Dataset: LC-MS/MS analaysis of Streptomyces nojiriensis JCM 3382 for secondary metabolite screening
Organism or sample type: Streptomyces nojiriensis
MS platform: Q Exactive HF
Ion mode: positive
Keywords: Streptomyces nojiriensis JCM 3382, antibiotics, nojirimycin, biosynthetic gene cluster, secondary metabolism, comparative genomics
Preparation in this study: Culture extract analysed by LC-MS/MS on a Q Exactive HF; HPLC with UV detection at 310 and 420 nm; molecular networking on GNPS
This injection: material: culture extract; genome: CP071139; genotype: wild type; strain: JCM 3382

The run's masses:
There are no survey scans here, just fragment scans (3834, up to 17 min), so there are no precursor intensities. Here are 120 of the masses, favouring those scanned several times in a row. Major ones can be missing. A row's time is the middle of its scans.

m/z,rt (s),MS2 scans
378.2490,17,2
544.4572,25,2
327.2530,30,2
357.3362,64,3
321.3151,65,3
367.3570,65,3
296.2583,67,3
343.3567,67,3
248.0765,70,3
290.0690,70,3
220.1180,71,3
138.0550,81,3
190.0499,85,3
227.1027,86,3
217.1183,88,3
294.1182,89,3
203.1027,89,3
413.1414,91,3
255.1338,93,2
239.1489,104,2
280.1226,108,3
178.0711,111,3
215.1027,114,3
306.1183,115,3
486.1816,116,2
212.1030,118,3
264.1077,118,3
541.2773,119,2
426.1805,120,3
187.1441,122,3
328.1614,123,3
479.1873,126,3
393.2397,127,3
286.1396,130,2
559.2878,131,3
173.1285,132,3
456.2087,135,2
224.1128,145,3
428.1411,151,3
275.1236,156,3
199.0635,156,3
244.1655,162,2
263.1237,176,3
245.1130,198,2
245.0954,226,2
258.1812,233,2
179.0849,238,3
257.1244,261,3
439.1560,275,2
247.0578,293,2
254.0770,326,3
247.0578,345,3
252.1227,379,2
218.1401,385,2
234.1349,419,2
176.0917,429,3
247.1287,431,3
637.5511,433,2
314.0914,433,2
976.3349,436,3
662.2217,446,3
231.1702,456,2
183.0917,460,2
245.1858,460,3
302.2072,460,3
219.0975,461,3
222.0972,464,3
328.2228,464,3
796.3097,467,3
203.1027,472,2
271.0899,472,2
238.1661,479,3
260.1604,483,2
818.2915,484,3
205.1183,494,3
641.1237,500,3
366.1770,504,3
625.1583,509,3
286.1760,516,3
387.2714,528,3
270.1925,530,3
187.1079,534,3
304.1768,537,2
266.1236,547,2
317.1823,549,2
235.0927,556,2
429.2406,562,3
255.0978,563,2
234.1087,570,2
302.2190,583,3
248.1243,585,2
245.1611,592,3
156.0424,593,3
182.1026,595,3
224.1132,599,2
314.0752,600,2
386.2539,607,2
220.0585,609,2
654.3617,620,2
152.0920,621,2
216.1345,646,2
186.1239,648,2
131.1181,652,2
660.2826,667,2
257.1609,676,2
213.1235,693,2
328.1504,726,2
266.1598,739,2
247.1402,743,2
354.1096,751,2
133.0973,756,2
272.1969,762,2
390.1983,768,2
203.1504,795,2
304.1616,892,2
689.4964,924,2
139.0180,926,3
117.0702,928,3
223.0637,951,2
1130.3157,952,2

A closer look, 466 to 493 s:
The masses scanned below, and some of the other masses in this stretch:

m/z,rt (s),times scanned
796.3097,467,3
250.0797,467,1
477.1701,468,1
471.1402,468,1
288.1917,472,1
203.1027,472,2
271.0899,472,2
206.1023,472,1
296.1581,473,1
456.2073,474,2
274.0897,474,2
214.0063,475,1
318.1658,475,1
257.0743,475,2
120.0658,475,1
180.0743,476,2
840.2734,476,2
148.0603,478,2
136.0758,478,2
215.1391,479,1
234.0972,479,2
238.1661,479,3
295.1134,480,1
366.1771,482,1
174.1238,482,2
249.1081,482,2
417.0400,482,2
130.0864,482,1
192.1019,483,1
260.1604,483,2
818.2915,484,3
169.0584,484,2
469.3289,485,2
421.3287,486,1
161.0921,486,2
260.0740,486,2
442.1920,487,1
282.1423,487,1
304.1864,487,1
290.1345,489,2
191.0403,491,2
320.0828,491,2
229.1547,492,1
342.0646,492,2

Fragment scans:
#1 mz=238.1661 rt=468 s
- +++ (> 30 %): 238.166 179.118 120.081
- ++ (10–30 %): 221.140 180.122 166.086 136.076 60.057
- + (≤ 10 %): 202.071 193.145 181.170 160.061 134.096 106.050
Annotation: Ion formula probably C11H20N5O+. Estimated probability 0.59.
Candidates for C11H19N5O [M+H]+, with the chance of each: 0.38 Argvalin, CC(C)c1ncc(CCCN=C(N)N)[nH]c1=O; 0.62 not listed
Peaks: 238.166: C11H20N5O+ (precursor); 193.145: C10H17N4+ (CH3NO lost); 179.118: C10H15N2O+ (CH5N3 lost); 136.076: C8H10NO+ (C3H10N4 lost); 134.096: C9H12N+ (C2H8N4O lost); 120.081: C8H10N+ (C3H10N4O lost)

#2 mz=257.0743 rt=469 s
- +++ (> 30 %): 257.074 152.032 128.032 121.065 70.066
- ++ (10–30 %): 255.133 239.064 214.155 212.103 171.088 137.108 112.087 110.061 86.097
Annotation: [M+Na]+ of C8H14N2O6, probably NC(CCC(=O)NC(CO)C(=O)O)C(=O)O. This ion alone may not settle the call. Estimated probability 0.71.
Peaks: 257.074: C8H14N2NaO6+ (precursor); 239.064: C8H12N2NaO5+ (H2O lost); 152.032: C5H7NNaO3+ (C3H7NO3 lost); 128.032: C3H7NNaO3+ (C5H7NO3 lost); 121.065: C8H9O+; 110.061: C6H8NO+ (C2H6NNaO5 lost); 86.097: C5H12N+ (C3H2NNaO6 lost); 70.066: C4H8N+ (C4H6NNaO6 lost)

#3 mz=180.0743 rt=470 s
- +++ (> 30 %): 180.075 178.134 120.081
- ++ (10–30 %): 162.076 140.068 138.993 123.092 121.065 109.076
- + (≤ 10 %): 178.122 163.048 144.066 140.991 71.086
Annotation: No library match. No formula scored well. Precursor loses NH3 to 163.048. Fragments with one fitting formula: 109.076 C6H9N2+.

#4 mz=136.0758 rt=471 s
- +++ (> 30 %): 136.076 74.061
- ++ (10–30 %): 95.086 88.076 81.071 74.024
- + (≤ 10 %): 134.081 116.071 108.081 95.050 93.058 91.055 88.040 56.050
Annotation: Composition C8H10NO+; not identified further. A better scan would help confirm this.

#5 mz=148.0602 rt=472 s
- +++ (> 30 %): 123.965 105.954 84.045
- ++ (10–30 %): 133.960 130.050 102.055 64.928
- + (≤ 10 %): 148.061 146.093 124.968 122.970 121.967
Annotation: Composition C5H10NO4+; not identified further. Much of the strong signal is not assigned to this ion.

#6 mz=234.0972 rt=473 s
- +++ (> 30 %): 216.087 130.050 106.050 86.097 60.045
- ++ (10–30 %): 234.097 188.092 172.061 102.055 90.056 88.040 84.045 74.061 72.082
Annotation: C9H16NO6+; most likely C9H15NO6 as [M+H]+. No structure assigned. Estimated probability 0.96.
Peaks: 234.097: C9H16NO6+ (precursor); 216.087: C9H14NO5+ (H2O lost); 188.092: C8H14NO4+ (CH2O2 lost); 172.061: C7H10NO4+ (C2H6O2 lost); 130.050: C5H8NO3+ (C4H8O3 lost); 106.050: C3H8NO3+ (C6H8O3 lost); 102.055: C4H8NO2+ (C5H8O4 lost); 90.056: C3H8NO2+ (C6H8O4 lost); 88.040: C3H6NO2+ (C6H10O4 lost); 86.097: C5H12N+ (C4H4O6 lost); 84.045: C4H6NO+ (C5H10O5 lost); 74.061: C3H8NO+ (C6H8O5 lost); 72.082: C4H10N+ (C5H6O6 lost); 60.045: C2H6NO+ (C7H10O5 lost)

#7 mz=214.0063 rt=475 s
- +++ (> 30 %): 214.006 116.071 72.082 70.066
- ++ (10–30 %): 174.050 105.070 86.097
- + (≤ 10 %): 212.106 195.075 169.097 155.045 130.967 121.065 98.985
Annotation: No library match. No formula scored well.

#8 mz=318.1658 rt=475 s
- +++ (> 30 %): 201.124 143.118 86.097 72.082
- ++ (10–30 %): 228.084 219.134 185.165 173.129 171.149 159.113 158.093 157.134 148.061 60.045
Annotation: C13H24N3O6+; most likely C13H23N3O6 as [M+H]+. No structure assigned. Estimated probability 0.99.
Candidates for C13H23N3O6 [M+H]+, with the chance of each: 0.07 Gly-Ile-Glu, CCC(C)C(NC(=O)CN)C(=O)NC(CCC(=O)O)C(=O)O; 0.05 Gly-Leu-Glu, CC(C)CC(NC(=O)CN)C(=O)NC(CCC(=O)O)C(=O)O; 0.04 Leu-Gly-Glu, CC(C)CC(N)C(=O)NCC(=O)NC(CCC(=O)O)C(=O)O; 0.84 not listed
Peaks: 219.134: C9H19N2O4+ (C4H5NO2 lost); 201.124: C9H17N2O3+ (C4H7NO3 lost); 185.165: C10H21N2O+ (C3H3NO5 lost); 173.129: C8H17N2O2+ (C5H7NO4 lost); 171.149: C9H19N2O+ (C4H5NO5 lost); 159.113: C7H15N2O2+ (C6H9NO4 lost); 158.093: C6H12N3O2+ (C7H12O4 lost); 157.134: C8H17N2O+ (C5H7NO5 lost); 148.061: C5H10NO4+ (C8H14N2O2 lost); 143.118: C7H15N2O+ (C6H9NO5 lost); 86.097: C5H12N+; 72.082: C4H10N+; 60.045: C2H6NO+

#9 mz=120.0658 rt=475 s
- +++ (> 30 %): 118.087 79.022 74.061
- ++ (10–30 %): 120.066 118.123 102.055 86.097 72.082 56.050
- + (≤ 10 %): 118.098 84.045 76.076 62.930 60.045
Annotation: C4H10NO3+; most likely C4H9NO3 as [M+H]+. No structure assigned. Estimated probability 0.93.
Candidates for C4H9NO3 [M+H]+, with the chance of each: 0.15 threonine, CC(O)C(N)C(=O)O; 0.06 alpha-Methylserine, CC(N)(CO)C(=O)O; 0.79 not listed
Peaks: 120.066: C4H10NO3+ (precursor); 102.055: C4H8NO2+ (H2O lost); 84.045: C4H6NO+ (2 H2O lost); 76.076: C3H10NO+ (CO2 lost); 74.061: C3H8NO+ (CH2O2 lost); 60.045: C2H6NO+ (C2H4O2 lost); 56.050: C3H6N+ (CH2O2 + H2O lost)

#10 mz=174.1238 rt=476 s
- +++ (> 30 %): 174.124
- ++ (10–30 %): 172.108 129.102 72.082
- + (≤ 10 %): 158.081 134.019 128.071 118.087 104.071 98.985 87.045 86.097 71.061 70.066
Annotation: C7H16N3O2+; most likely C7H15N3O2 as [M+H]+. No structure assigned. Estimated probability 0.91.
Peaks: 174.124: C7H16N3O2+ (precursor); 129.102: C6H13N2O+ (CH3NO lost); 128.071: C6H10NO2+ (CH6N2 lost); 118.087: C5H12NO2+ (C2H4N2 lost); 104.071: C4H10NO2+ (C3H6N2 lost); 87.045: C4H7O2+ (C3H9N3 lost); 86.097: C5H12N+ (C2H4N2O2 lost); 72.082: C4H10N+ (C3H6N2O2 lost); 71.061: C3H7N2+ (C4H9NO2 lost); 70.066: C4H8N+ (C3H8N2O2 lost)

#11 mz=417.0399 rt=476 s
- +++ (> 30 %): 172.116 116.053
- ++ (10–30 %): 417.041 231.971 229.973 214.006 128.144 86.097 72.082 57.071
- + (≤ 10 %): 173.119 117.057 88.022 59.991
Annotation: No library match. Formula candidates: C13H18N2NaO8S2+ 0.37. Fragments with one fitting formula: 128.144 C8H18N+, 86.097 C5H12N+.

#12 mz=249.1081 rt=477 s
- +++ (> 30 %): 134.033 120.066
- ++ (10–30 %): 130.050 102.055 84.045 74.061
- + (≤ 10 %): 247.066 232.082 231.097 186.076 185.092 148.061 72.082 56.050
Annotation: [M+H]+ of C9H16N2O6; best candidate, uncertain: gamma-glutamylthreonine, CC(O)C(NC(=O)CCC(N)C(=O)O)C(=O)O. Estimated probability 0.63. Class: Carboxylic acids and derivatives.
Candidates for C9H16N2O6 [M+H]+, with the chance of each: 0.63 gamma-glutamylthreonine, CC(O)C(NC(=O)CCC(N)C(=O)O)C(=O)O; 0.37 not listed
Peaks: 232.082: C9H14NO6+ (NH3 lost); 231.097: C9H15N2O5+ (H2O lost); 186.076: C8H12NO4+ (CH5NO2 lost); 130.050: C5H8NO3+ (C4H9NO3 lost); 120.066: C4H10NO3+ (C5H7NO3 lost); 102.055: C4H8NO2+ (C5H9NO4 lost); 84.045: C4H6NO+ (C5H11NO5 lost); 74.061: C3H8NO+ (C6H9NO5 lost); 72.082: C4H10N+ (C5H7NO6 lost)

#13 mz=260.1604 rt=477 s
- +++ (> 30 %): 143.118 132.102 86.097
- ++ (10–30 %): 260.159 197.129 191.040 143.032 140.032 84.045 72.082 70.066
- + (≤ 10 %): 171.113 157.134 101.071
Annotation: C11H22N3O4+; most likely C11H21N3O4 as [M+H]+. No structure assigned. Estimated probability 0.94.
Candidates for C11H21N3O4 [M+H]+, with the chance of each: 0.11 Ala-Gly-Ile, CCC(C)C(NC(=O)CNC(=O)C(C)N)C(=O)O; 0.03 Ala-Gly-Leu, CC(C)CC(NC(=O)CNC(=O)C(C)N)C(=O)O; 0.86 not listed
Peaks: 260.159: C11H22N3O4+ (precursor); 197.129: C10H17N2O2+ (CH5NO2 lost); 171.113: C8H15N2O2+ (C3H7NO2 lost); 157.134: C8H17N2O+ (C3H5NO3 lost); 143.118: C7H15N2O+ (C4H7NO3 lost); 132.102: C6H14NO2+ (C5H8N2O2 lost); 101.071: C4H9N2O+ (C7H13NO3 lost); 86.097: C5H12N+ (C6H10N2O4 lost); 84.045: C4H6NO+ (C7H16N2O3 lost); 72.082: C4H10N+ (C7H12N2O4 lost); 70.066: C4H8N+ (C7H14N2O4 lost)

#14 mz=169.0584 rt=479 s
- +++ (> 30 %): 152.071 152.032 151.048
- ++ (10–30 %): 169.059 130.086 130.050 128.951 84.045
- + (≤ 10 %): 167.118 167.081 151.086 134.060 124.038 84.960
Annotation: [M+Na]+ of C5H10N2O3; best candidate, uncertain: Glutamine, NC(=O)CCC(N)C(=O)O. Estimated probability 0.64.
Candidates for C5H10N2O3 [M+Na]+, with the chance of each: 0.64 Glutamine, NC(=O)CCC(N)C(=O)O; 0.36 not listed
Peaks: 169.059: C5H10N2NaO3+ (precursor); 152.032: C5H7NNaO3+ (NH3 lost); 151.048: C5H8N2NaO2+ (H2O lost); 130.050: C5H8NO3+ (H2NNa lost); 124.038: C4H7NNaO2+ (CH3NO lost); 84.045: C4H6NO+ (CH4NNaO2 lost)

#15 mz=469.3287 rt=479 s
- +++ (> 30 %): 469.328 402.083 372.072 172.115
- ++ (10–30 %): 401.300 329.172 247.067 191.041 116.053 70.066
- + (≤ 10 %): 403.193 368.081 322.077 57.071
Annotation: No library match. No formula scored well.

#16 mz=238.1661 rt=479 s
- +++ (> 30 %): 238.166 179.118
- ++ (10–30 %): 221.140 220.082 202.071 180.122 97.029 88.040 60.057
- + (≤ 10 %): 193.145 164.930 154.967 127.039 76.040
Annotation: Ion formula probably C11H20N5O+. This spectrum alone may not be enough to confirm it. Estimated probability 0.83.
Candidates for C11H19N5O [M+H]+, with the chance of each: 0.39 Argvalin, CC(C)c1ncc(CCCN=C(N)N)[nH]c1=O; 0.61 not listed
Peaks: 238.166: C11H20N5O+ (precursor); 193.145: C10H17N4+ (CH3NO lost); 179.118: C10H15N2O+ (CH5N3 lost)

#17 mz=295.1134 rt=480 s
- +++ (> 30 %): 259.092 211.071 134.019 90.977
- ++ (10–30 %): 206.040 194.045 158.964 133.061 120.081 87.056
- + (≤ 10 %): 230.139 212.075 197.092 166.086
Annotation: Composition C10H19N2O8+; not identified further. A better scan would help confirm this.

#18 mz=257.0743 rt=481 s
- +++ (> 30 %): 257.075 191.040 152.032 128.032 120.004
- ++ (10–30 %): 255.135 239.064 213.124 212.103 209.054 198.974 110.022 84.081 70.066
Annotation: [M+Na]+ of C8H14N2O6; best candidate, uncertain: NC(CCC(=O)NC(CO)C(=O)O)C(=O)O. This ion alone may not settle the call. Estimated probability 0.70.
Peaks: 257.075: C8H14N2NaO6+ (precursor); 239.064: C8H12N2NaO5+ (H2O lost); 209.054: C7H10N2NaO4+ (CH4O2 lost); 152.032: C5H7NNaO3+ (C3H7NO3 lost); 128.032: C3H7NNaO3+ (C5H7NO3 lost); 110.022: C3H5NNaO2+ (C5H9NO4 lost); 84.081: C5H10N+ (C3H4NNaO6 lost); 70.066: C4H8N+ (C4H6NNaO6 lost)

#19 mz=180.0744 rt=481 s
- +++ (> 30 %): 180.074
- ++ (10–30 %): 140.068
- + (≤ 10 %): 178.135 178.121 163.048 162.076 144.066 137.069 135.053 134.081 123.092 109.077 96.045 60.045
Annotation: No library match. No formula scored well. Precursor loses NH3 to 163.048, HNCO to 137.069, CH3NO to 135.053. Fragments with one fitting formula: 134.081 C5H12NO3+, 109.077 C6H9N2+, 96.045 C5H6NO+.

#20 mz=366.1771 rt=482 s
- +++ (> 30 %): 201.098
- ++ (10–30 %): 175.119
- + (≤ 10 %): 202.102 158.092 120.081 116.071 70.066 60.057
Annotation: C16H24N5O5+; most likely C16H23N5O5 as [M+H]+. No structure assigned. Estimated probability 0.98.
Peaks: 201.098: C7H13N4O3+ (C9H11NO2 lost); 175.119: C6H15N4O2+ (C10H9NO3 lost)

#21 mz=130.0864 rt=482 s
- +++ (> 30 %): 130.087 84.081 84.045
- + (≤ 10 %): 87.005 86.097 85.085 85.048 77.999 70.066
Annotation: [M+H]+ of C6H11NO2; best candidate, uncertain: Pipecolic acid, O=C(O)C1CCCCN1. Estimated probability 0.69. Class: Carboxylic acids and derivatives.
Candidates for C6H11NO2 [M+H]+, with the chance of each: 0.69 Pipecolic acid, O=C(O)C1CCCCN1; 0.31 not listed
Peaks: 130.087: C6H12NO2+ (precursor); 84.081: C5H10N+ (CH2O2 lost); 84.045: C4H6NO+ (C2H6O lost); 70.066: C4H8N+ (C2H4O2 lost)

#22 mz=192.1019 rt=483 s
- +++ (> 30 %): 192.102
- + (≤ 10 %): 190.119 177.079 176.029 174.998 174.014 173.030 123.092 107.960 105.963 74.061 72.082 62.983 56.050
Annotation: Ion formula probably C11H14NO2+.

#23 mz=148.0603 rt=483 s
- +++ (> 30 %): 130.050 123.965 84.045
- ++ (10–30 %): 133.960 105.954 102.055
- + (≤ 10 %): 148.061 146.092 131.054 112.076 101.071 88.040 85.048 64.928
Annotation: Likely glutamic acid, NC(CCC(=O)O)C(=O)O or a close isomer (C5H9NO4, [M+H]+). Estimated probability 0.71.
Candidates for C5H9NO4 [M+H]+, with the chance of each: 0.47 glutamic acid, NC(CCC(=O)O)C(=O)O; 0.53 not listed
Peaks: 148.061: C5H10NO4+ (precursor); 130.050: C5H8NO3+ (H2O lost); 102.055: C4H8NO2+ (CH2O2 lost); 84.045: C4H6NO+ (CH2O2 + H2O lost)

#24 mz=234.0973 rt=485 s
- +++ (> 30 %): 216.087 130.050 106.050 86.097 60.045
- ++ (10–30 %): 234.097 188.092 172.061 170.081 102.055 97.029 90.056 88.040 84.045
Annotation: C9H16NO6+; most likely C9H15NO6 as [M+H]+. No structure assigned. Estimated probability 0.96.
Peaks: 234.097: C9H16NO6+ (precursor); 216.087: C9H14NO5+ (H2O lost); 188.092: C8H14NO4+ (CH2O2 lost); 172.061: C7H10NO4+ (C2H6O2 lost); 170.081: C8H12NO3+ (CH2O2 + H2O lost); 130.050: C5H8NO3+ (C4H8O3 lost); 106.050: C3H8NO3+ (C6H8O3 lost); 102.055: C4H8NO2+ (C5H8O4 lost); 97.029: C5H5O2+ (C4H11NO4 lost); 90.056: C3H8NO2+ (C6H8O4 lost); 88.040: C3H6NO2+ (C6H10O4 lost); 86.097: C5H12N+ (C4H4O6 lost); 84.045: C4H6NO+ (C5H10O5 lost); 60.045: C2H6NO+ (C7H10O5 lost)

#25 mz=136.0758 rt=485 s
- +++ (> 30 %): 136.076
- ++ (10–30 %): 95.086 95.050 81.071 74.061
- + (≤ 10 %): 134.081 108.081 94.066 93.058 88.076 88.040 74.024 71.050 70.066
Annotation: Composition C8H10NO+; not identified further.

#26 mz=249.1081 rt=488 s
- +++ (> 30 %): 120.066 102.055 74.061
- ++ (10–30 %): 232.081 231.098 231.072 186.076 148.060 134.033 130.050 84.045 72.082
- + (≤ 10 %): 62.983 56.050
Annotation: [M+H]+ of C9H16N2O6; best candidate, uncertain: gamma-glutamylthreonine, CC(O)C(NC(=O)CCC(N)C(=O)O)C(=O)O. Estimated probability 0.65.
Candidates for C9H16N2O6 [M+H]+, with the chance of each: 0.65 gamma-glutamylthreonine, CC(O)C(NC(=O)CCC(N)C(=O)O)C(=O)O; 0.35 not listed
Peaks: 231.098: C9H15N2O5+ (H2O lost); 186.076: C8H12NO4+ (CH5NO2 lost); 148.060: C5H10NO4+ (C4H7NO2 lost); 130.050: C5H8NO3+ (C4H9NO3 lost); 120.066: C4H10NO3+ (C5H7NO3 lost); 102.055: C4H8NO2+ (C5H9NO4 lost); 84.045: C4H6NO+ (C5H11NO5 lost); 74.061: C3H8NO+ (C6H9NO5 lost); 72.082: C4H10N+ (C5H7NO6 lost); 56.050: C3H6N+ (C6H11NO6 lost)

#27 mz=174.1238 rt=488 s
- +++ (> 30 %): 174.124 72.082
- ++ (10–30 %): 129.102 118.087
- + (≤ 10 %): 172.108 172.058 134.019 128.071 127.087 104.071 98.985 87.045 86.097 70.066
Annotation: C7H16N3O2+; most likely C7H15N3O2 as [M+H]+. No structure assigned. Estimated probability 0.76. Class: Carboxylic acids and derivatives.
Candidates for C7H15N3O2 [M+H]+, with the chance of each: 0.05 CN=C(N)NC(C(=O)O)C(C)C (in silico); 0.04 CN=C(NC)NCCCC(=O)O (in silico); 0.04 NIO, CC(=N)NCCCC(N)C(=O)O; 0.87 not listed
Peaks: 174.124: C7H16N3O2+ (precursor); 129.102: C6H13N2O+ (CH3NO lost); 128.071: C6H10NO2+ (CH6N2 lost); 127.087: C6H11N2O+ (CH5NO lost); 118.087: C5H12NO2+ (C2H4N2 lost); 104.071: C4H10NO2+ (C3H6N2 lost); 87.045: C4H7O2+ (C3H9N3 lost); 86.097: C5H12N+ (C2H4N2O2 lost); 72.082: C4H10N+ (C3H6N2O2 lost); 70.066: C4H8N+ (C3H8N2O2 lost)

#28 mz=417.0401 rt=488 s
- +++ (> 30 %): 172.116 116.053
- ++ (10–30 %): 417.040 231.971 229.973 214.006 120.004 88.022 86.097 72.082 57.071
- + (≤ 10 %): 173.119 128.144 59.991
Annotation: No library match. Formula candidates: C13H18N2NaO8S2+ 0.14. Fragments with one fitting formula: 128.144 C8H18N+, 86.097 C5H12N+.

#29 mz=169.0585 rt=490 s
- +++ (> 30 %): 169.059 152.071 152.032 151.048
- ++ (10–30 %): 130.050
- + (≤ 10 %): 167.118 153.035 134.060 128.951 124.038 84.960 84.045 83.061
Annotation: [M+Na]+ of C5H10N2O3; best candidate, uncertain: Glutamine, NC(=O)CCC(N)C(=O)O. Estimated probability 0.65.
Candidates for C5H10N2O3 [M+Na]+, with the chance of each: 0.65 Glutamine, NC(=O)CCC(N)C(=O)O; 0.35 not listed
Peaks: 169.059: C5H10N2NaO3+ (precursor); 152.032: C5H7NNaO3+ (NH3 lost); 151.048: C5H8N2NaO2+ (H2O lost); 130.050: C5H8NO3+ (H2NNa lost); 124.038: C4H7NNaO2+ (CH3NO lost); 84.045: C4H6NO+ (CH4NNaO2 lost)

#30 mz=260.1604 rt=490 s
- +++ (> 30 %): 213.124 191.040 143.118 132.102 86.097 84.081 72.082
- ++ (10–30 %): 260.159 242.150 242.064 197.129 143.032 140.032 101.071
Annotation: C11H22N3O4+; most likely C11H21N3O4 as [M+H]+. No structure assigned. Estimated probability 0.99.
Peaks: 260.159: C11H22N3O4+ (precursor); 242.150: C11H20N3O3+ (H2O lost); 213.124: C10H17N2O3+ (CH5NO lost); 197.129: C10H17N2O2+ (CH5NO2 lost); 143.118: C7H15N2O+ (C4H7NO3 lost); 132.102: C6H14NO2+ (C5H8N2O2 lost); 101.071: C4H9N2O+ (C7H13NO3 lost); 86.097: C5H12N+ (C6H10N2O4 lost); 84.081: C5H10N+ (C6H12N2O4 lost); 72.082: C4H10N+ (C7H12N2O4 lost)

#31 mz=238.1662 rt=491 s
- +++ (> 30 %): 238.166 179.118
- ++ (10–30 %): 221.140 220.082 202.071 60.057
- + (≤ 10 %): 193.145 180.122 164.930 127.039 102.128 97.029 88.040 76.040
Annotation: Ion formula probably C11H20N5O+. This spectrum alone may not be enough to confirm it. Estimated probability 0.83.
Candidates for C11H19N5O [M+H]+, with the chance of each: 0.39 Argvalin, CC(C)c1ncc(CCCN=C(N)N)[nH]c1=O; 0.61 not listed
Peaks: 238.166: C11H20N5O+ (precursor); 193.145: C10H17N4+ (CH3NO lost); 179.118: C10H15N2O+ (CH5N3 lost)

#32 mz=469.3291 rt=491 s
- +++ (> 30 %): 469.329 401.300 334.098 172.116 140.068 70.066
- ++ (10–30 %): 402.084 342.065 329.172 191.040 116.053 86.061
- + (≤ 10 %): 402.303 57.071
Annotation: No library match. No formula scored well. Fragments with one fitting formula: 86.061 C4H8NO+.

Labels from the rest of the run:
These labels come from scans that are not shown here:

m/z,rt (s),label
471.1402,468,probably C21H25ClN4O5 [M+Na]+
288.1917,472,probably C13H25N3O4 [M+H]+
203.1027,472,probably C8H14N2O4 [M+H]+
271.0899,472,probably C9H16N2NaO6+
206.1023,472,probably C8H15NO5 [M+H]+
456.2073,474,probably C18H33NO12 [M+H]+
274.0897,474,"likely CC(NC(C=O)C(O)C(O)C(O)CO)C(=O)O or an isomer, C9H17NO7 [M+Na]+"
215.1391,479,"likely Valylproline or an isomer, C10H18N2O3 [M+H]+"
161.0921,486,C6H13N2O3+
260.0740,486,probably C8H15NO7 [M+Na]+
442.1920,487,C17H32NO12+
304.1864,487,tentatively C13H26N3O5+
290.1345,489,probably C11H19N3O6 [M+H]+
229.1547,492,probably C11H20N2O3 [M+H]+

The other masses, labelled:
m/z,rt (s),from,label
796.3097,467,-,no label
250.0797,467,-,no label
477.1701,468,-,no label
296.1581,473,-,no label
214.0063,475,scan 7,no label
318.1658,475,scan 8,probably C13H23N3O6 [M+H]+
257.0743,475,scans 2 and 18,"likely NC(CCC(=O)NC(CO)C(=O)O)C(=O)O, C8H14N2O6 [M+Na]+"
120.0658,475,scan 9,probably C4H9NO3 [M+H]+
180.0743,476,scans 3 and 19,no label
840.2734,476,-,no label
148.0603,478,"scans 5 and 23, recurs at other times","likely glutamic acid or an isomer, C5H9NO4 [M+H]+ (perhaps background, or a peak's tail)"
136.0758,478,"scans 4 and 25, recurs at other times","probably C8H10NO+ (perhaps background, or a peak's tail)"
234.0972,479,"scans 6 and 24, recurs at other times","probably C9H15NO6 [M+H]+ (perhaps background, or a peak's tail)"
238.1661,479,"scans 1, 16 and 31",tentatively C11H20N5O+
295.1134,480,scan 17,probably C10H19N2O8+
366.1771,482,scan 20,probably C16H23N5O5 [M+H]+
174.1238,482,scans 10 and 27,probably C7H15N3O2 [M+H]+
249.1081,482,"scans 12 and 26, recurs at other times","tentatively gamma-glutamylthreonine, C9H16N2O6 [M+H]+ (perhaps background, or a peak's tail)"
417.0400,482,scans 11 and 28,no label
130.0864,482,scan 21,"tentatively Pipecolic acid, C6H11NO2 [M+H]+"
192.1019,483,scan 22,tentatively C11H14NO2+
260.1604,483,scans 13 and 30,probably C11H21N3O4 [M+H]+
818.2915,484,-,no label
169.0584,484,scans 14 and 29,"tentatively Glutamine, C5H10N2O3 [M+Na]+"
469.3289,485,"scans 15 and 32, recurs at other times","no label (perhaps background, or a peak's tail)"
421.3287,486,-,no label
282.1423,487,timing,probably [M+Na]+ of the molecule that gives 260.1604 (C11H21N3O4)
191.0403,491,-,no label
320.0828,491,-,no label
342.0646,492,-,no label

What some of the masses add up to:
- At 483 s, 2 masses probably come from one molecule, C11H21N3O4: 260.1604 [M+H]+ and 282.1423 [M+Na]+.